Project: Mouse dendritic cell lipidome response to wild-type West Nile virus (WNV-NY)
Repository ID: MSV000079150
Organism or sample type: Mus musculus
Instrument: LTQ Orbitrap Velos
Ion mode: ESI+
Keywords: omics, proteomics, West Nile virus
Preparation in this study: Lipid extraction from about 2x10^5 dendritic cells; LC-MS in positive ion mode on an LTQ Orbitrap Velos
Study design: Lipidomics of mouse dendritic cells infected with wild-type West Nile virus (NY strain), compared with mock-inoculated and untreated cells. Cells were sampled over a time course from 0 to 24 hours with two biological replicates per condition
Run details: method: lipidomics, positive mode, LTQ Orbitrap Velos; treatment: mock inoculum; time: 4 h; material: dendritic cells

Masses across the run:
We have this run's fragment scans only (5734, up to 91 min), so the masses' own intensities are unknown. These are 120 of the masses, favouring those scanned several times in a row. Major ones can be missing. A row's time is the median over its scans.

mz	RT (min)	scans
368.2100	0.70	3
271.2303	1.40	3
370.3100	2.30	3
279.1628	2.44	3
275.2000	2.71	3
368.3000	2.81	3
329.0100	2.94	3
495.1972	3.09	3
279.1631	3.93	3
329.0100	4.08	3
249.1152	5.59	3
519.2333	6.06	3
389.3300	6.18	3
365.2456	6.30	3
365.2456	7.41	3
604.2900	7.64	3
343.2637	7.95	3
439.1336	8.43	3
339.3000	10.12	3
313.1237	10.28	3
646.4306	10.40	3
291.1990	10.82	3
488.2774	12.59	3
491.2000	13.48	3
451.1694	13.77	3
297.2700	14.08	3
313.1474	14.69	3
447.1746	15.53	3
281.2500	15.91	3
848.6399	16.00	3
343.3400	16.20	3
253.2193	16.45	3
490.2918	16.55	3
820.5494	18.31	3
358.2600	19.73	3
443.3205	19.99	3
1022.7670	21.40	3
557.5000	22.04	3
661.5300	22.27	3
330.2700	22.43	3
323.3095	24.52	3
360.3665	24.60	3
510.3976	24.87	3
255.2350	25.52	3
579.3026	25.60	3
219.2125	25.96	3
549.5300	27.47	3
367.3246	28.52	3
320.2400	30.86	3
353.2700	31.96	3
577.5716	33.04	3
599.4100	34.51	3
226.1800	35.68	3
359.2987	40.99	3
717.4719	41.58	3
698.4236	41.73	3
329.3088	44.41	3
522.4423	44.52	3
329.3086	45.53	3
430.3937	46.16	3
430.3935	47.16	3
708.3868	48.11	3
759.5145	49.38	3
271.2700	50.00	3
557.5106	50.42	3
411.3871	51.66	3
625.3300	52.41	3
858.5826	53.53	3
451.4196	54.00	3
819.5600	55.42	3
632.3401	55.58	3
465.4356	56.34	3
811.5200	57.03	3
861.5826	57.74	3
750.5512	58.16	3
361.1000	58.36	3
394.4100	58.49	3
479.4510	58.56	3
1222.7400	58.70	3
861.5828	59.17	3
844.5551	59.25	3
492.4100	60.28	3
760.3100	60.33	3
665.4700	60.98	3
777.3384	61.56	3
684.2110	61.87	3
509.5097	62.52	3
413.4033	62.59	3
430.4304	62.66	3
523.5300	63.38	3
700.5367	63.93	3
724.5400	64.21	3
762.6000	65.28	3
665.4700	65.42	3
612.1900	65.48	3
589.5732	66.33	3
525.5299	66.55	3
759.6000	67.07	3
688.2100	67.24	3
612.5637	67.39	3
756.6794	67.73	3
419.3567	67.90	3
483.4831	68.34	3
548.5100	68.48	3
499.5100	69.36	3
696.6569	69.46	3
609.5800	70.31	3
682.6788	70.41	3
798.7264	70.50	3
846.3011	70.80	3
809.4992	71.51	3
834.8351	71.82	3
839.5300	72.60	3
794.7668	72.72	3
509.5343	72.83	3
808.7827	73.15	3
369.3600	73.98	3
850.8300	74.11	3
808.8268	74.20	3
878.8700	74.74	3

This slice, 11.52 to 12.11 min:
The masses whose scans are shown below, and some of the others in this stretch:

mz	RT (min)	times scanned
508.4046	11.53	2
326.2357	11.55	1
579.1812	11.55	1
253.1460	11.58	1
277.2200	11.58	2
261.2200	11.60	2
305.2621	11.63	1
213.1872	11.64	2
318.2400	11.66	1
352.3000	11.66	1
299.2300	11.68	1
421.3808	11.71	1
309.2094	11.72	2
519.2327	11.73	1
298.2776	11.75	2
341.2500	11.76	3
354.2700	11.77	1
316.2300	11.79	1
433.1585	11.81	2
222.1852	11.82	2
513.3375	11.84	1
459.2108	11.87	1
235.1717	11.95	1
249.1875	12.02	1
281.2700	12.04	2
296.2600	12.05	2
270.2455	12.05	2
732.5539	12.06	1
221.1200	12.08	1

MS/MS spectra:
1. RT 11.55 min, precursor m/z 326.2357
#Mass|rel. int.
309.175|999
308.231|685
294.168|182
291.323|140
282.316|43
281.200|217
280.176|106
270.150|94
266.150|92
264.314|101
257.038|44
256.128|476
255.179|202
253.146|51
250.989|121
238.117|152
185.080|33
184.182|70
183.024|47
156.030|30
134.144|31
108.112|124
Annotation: Ion formula probably C18H32NO4+. Some main peaks are unassigned, so the spectrum may be mixed.

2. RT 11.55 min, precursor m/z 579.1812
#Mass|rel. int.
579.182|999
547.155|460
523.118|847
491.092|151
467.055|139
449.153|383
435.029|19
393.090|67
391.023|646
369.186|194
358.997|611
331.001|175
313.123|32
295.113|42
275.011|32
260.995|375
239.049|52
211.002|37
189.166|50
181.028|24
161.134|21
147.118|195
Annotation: Losses from the precursor: CH4O to 547.155, C4H8 to 523.118. Fragments with one fitting formula: 147.118 C11H15+. Formula: undetermined. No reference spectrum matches.

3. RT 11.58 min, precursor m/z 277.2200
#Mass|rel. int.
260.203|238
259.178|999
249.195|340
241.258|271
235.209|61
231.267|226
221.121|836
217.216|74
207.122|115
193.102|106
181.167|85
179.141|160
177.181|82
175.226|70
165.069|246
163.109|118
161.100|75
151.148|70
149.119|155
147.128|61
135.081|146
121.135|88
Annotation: Ion formula probably C18H29O2+. This scan alone may not settle the call. Some main peaks are unassigned, so the spectrum may be mixed.

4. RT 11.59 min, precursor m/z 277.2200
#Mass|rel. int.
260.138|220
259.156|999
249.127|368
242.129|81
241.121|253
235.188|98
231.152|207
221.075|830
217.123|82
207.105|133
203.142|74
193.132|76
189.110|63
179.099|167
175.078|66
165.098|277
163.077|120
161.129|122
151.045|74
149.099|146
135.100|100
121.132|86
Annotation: Ion formula probably C18H29O2+. This scan alone may not settle the call. Some main peaks are unassigned, so the spectrum may be mixed.

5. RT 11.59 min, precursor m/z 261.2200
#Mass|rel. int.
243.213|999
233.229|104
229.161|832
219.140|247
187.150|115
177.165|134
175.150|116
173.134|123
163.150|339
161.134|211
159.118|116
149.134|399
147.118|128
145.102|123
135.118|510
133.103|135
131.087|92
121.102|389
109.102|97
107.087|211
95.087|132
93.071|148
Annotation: Fragments with one fitting formula: 109.102 C8H13+, 95.087 C7H11+. Formula: undetermined. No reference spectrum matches.

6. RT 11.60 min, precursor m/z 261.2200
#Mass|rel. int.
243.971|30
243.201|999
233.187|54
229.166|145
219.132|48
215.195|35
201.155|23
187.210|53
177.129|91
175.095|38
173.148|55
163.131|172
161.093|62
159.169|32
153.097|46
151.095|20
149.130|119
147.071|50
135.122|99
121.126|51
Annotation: Fragments with one fitting formula: 161.093 C6H13N2O3+, 149.130 C6H17N2O2+. Formula: undetermined. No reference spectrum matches.

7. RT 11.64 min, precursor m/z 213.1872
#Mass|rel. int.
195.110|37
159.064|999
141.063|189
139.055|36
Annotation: Ion formula probably C13H25O2+. Some main peaks are unassigned, so the spectrum may be mixed.

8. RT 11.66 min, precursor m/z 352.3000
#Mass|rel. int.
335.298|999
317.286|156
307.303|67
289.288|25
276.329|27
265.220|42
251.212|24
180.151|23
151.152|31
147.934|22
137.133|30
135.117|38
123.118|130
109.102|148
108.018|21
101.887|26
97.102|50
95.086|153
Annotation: Fragments with one fitting formula: 123.118 C9H15+, 109.102 C8H13+, 95.086 C7H11+. Tentative formulas, best first: C20H38N3O2+ 0.13. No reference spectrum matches.

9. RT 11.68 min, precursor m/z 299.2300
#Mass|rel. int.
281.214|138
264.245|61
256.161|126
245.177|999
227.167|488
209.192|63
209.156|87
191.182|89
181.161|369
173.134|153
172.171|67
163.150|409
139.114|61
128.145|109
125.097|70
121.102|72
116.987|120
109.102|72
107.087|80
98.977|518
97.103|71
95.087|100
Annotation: Fragments with one fitting formula: 128.145 C8H18N+, 97.103 C7H13+, 95.087 C7H11+. Formula: undetermined. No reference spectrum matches.

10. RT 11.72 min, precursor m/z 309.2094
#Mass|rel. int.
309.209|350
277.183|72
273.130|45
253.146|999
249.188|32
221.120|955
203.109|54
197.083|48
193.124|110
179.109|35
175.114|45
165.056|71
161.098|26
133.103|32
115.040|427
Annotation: The ion is C18H29O4+.
Peak assignments:
- m/z 309.209 C18H29O4+ precursor
- m/z 277.183 C17H25O3+
- m/z 253.146 C14H21O4+
- m/z 221.120 C13H17O3+
- m/z 197.083 C10H13O4+
- m/z 193.124 C12H17O2+
- m/z 175.114 C12H15O+
- m/z 165.056 C9H9O3+
- m/z 115.040 C5H7O3+

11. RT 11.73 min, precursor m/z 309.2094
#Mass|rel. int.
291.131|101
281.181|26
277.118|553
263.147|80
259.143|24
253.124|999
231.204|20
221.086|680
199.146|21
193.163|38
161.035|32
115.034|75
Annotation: The ion is C18H29O4+. This scan alone may not settle the call. Some main peaks are unassigned, so the spectrum may be mixed.

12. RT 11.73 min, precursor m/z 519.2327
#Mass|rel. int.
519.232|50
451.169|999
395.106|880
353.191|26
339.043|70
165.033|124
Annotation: Ion formula probably C24H41O8P2+.
Peak assignments:
- m/z 519.232 C24H41O8P2+ precursor
- m/z 451.169 C19H33O8P2+
- m/z 395.106 C15H25O8P2+
- m/z 339.043 C11H17O8P2+
- m/z 165.033 C5H10O4P+
Ranked candidates for C24H40O8P2 [M+H]+:
- CC1(C)COP(=O)(Oc2cc(C(C)(C)C)c(OP3(=O)OCC(C)(C)CO3)cc2C(C)(C)C)OC1 (in silico) (15%)
- not listed (85%)

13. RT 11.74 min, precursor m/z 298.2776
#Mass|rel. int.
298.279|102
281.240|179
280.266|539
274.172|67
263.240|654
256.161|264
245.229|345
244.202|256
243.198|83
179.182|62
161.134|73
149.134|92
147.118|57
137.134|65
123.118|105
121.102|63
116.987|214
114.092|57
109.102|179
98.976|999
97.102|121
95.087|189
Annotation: Ion formula probably C18H36NO2+.
Peak assignments:
- m/z 298.279 C18H36NO2+ precursor
- m/z 280.266 C18H34NO+
- m/z 263.240 C18H31O+
- m/z 245.229 C18H29+
- m/z 179.182 C13H23+
- m/z 161.134 C12H17+
- m/z 149.134 C11H17+
- m/z 147.118 C11H15+
- m/z 137.134 C10H17+
- m/z 123.118 C9H15+
- m/z 121.102 C9H13+
- m/z 114.092 C6H12NO+
- m/z 109.102 C8H13+
- m/z 97.102 C7H13+
- m/z 95.087 C7H11+

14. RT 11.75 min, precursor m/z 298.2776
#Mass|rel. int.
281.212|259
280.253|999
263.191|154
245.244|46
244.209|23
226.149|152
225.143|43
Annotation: Ion formula probably C18H36NO2+. Some main peaks are unassigned, so the spectrum may be mixed.

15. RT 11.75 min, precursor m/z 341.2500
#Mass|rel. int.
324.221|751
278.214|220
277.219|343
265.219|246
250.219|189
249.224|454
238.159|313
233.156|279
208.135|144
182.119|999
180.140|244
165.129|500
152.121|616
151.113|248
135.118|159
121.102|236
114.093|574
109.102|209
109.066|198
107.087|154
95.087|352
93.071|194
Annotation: Fragments with one fitting formula: 135.118 C10H15+, 121.102 C9H13+, 109.102 C8H13+, 107.087 C8H11+, 95.087 C7H11+, 93.071 C7H9+. Formula: undetermined. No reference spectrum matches.

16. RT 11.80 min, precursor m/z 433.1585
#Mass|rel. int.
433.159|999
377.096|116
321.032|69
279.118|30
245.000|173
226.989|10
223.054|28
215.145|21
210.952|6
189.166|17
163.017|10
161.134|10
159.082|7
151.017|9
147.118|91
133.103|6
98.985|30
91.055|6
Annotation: Losses from the precursor: C4H8 to 377.096. Fragments with one fitting formula: 161.134 C12H17+, 147.118 C11H15+. Formula: undetermined. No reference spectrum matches.

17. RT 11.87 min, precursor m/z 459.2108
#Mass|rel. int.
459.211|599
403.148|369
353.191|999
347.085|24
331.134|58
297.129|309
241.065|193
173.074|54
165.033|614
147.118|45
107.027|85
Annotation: Losses from the precursor: C4H8 to 403.148. Tentative formulas, best first: C22H37O6P2+ 0.15. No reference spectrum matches.

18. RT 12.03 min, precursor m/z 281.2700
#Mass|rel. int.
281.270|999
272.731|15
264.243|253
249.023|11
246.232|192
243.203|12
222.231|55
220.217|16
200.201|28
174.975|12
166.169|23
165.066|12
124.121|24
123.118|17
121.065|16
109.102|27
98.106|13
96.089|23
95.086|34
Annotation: Ion formula probably C18H34NO+. The selected precursor is its M+1 isotope peak.

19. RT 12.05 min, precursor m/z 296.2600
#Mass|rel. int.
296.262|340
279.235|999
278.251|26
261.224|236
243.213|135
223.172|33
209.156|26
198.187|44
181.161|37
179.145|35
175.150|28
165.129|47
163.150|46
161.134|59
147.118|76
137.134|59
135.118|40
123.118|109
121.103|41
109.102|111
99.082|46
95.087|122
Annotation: The ion is C18H34NO2+.
Peak assignments:
- m/z 296.262 C18H34NO2+ precursor
- m/z 279.235 C18H31O2+
- m/z 261.224 C18H29O+
- m/z 243.213 C18H27+
- m/z 198.187 C12H24NO+
- m/z 165.129 C11H17O+
- m/z 163.150 C12H19+
- m/z 161.134 C12H17+
- m/z 147.118 C11H15+
- m/z 137.134 C10H17+
- m/z 123.118 C9H15+
- m/z 121.103 C9H13+
- m/z 109.102 C8H13+
- m/z 99.082 C6H11O+
- m/z 95.087 C7H11+

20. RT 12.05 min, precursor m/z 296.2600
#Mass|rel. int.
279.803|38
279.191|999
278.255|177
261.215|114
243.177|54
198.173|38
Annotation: The ion is C18H34NO2+. This scan alone may not settle the call. Some main peaks are unassigned, so the spectrum may be mixed.

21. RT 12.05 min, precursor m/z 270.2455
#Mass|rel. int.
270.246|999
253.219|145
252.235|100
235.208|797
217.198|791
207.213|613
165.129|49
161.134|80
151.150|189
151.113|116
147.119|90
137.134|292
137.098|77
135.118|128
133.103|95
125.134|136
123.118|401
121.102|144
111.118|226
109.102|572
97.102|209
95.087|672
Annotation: The ion is C16H32NO2+.
Peak assignments:
- m/z 270.246 C16H32NO2+ precursor
- m/z 253.219 C16H29O2+
- m/z 252.235 C16H30NO+
- m/z 235.208 C16H27O+
- m/z 217.198 C16H25+
- m/z 207.213 C15H27+
- m/z 151.150 C11H19+
- m/z 147.119 C11H15+
- m/z 137.134 C10H17+
- m/z 137.098 C9H13O+
- m/z 135.118 C10H15+
- m/z 133.103 C10H13+
- m/z 125.134 C9H17+
- m/z 123.118 C9H15+
- m/z 121.102 C9H13+
- m/z 111.118 C8H15+
- m/z 109.102 C8H13+
- m/z 97.102 C7H13+
- m/z 95.087 C7H11+

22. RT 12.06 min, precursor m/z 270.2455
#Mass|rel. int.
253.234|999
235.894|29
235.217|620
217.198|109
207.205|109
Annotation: The ion is C16H32NO2+. This scan alone may not settle the call. Some main peaks are unassigned, so the spectrum may be mixed.

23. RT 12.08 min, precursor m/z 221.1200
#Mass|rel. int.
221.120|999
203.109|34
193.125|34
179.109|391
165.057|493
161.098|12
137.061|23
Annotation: The ion is C13H17O3+.
Peak assignments:
- m/z 221.120 C13H17O3+ precursor
- m/z 203.109 C13H15O2+
- m/z 193.125 C12H17O2+
- m/z 179.109 C11H15O2+
- m/z 165.057 C9H9O3+
- m/z 137.061 C8H9O2+

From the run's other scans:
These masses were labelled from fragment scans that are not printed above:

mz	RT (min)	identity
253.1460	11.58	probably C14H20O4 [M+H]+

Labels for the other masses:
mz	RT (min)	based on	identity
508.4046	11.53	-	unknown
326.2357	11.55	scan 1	tentatively C18H32NO4+ (the spectrum may be mixed)
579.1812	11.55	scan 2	unknown
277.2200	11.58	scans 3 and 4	tentatively C18H29O2+ (the spectrum may be mixed)
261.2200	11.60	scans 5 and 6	unknown
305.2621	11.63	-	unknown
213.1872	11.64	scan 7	tentatively C13H25O2+ (the spectrum may be mixed)
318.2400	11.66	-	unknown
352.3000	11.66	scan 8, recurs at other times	unknown (perhaps background, or a peak's tail)
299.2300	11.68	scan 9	unknown
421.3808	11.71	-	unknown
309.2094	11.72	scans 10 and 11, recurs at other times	C18H29O4+ (perhaps background, or a peak's tail)
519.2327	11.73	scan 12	tentatively C24H41O8P2+
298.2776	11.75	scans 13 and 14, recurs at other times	tentatively C18H36NO2+ (perhaps background, or a peak's tail)
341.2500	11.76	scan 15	unknown
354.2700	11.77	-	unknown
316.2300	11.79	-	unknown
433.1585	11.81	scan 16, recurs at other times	unknown (perhaps background, or a peak's tail)
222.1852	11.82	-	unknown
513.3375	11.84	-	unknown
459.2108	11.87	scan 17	unknown
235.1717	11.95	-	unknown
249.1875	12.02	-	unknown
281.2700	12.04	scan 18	perhaps an isotope peak of C18H34NO+
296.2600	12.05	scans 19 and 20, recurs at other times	C18H34NO2+ (perhaps background, or a peak's tail)
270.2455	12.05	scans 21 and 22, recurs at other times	C16H32NO2+ (perhaps background, or a peak's tail)
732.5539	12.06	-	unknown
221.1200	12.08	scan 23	C13H17O3+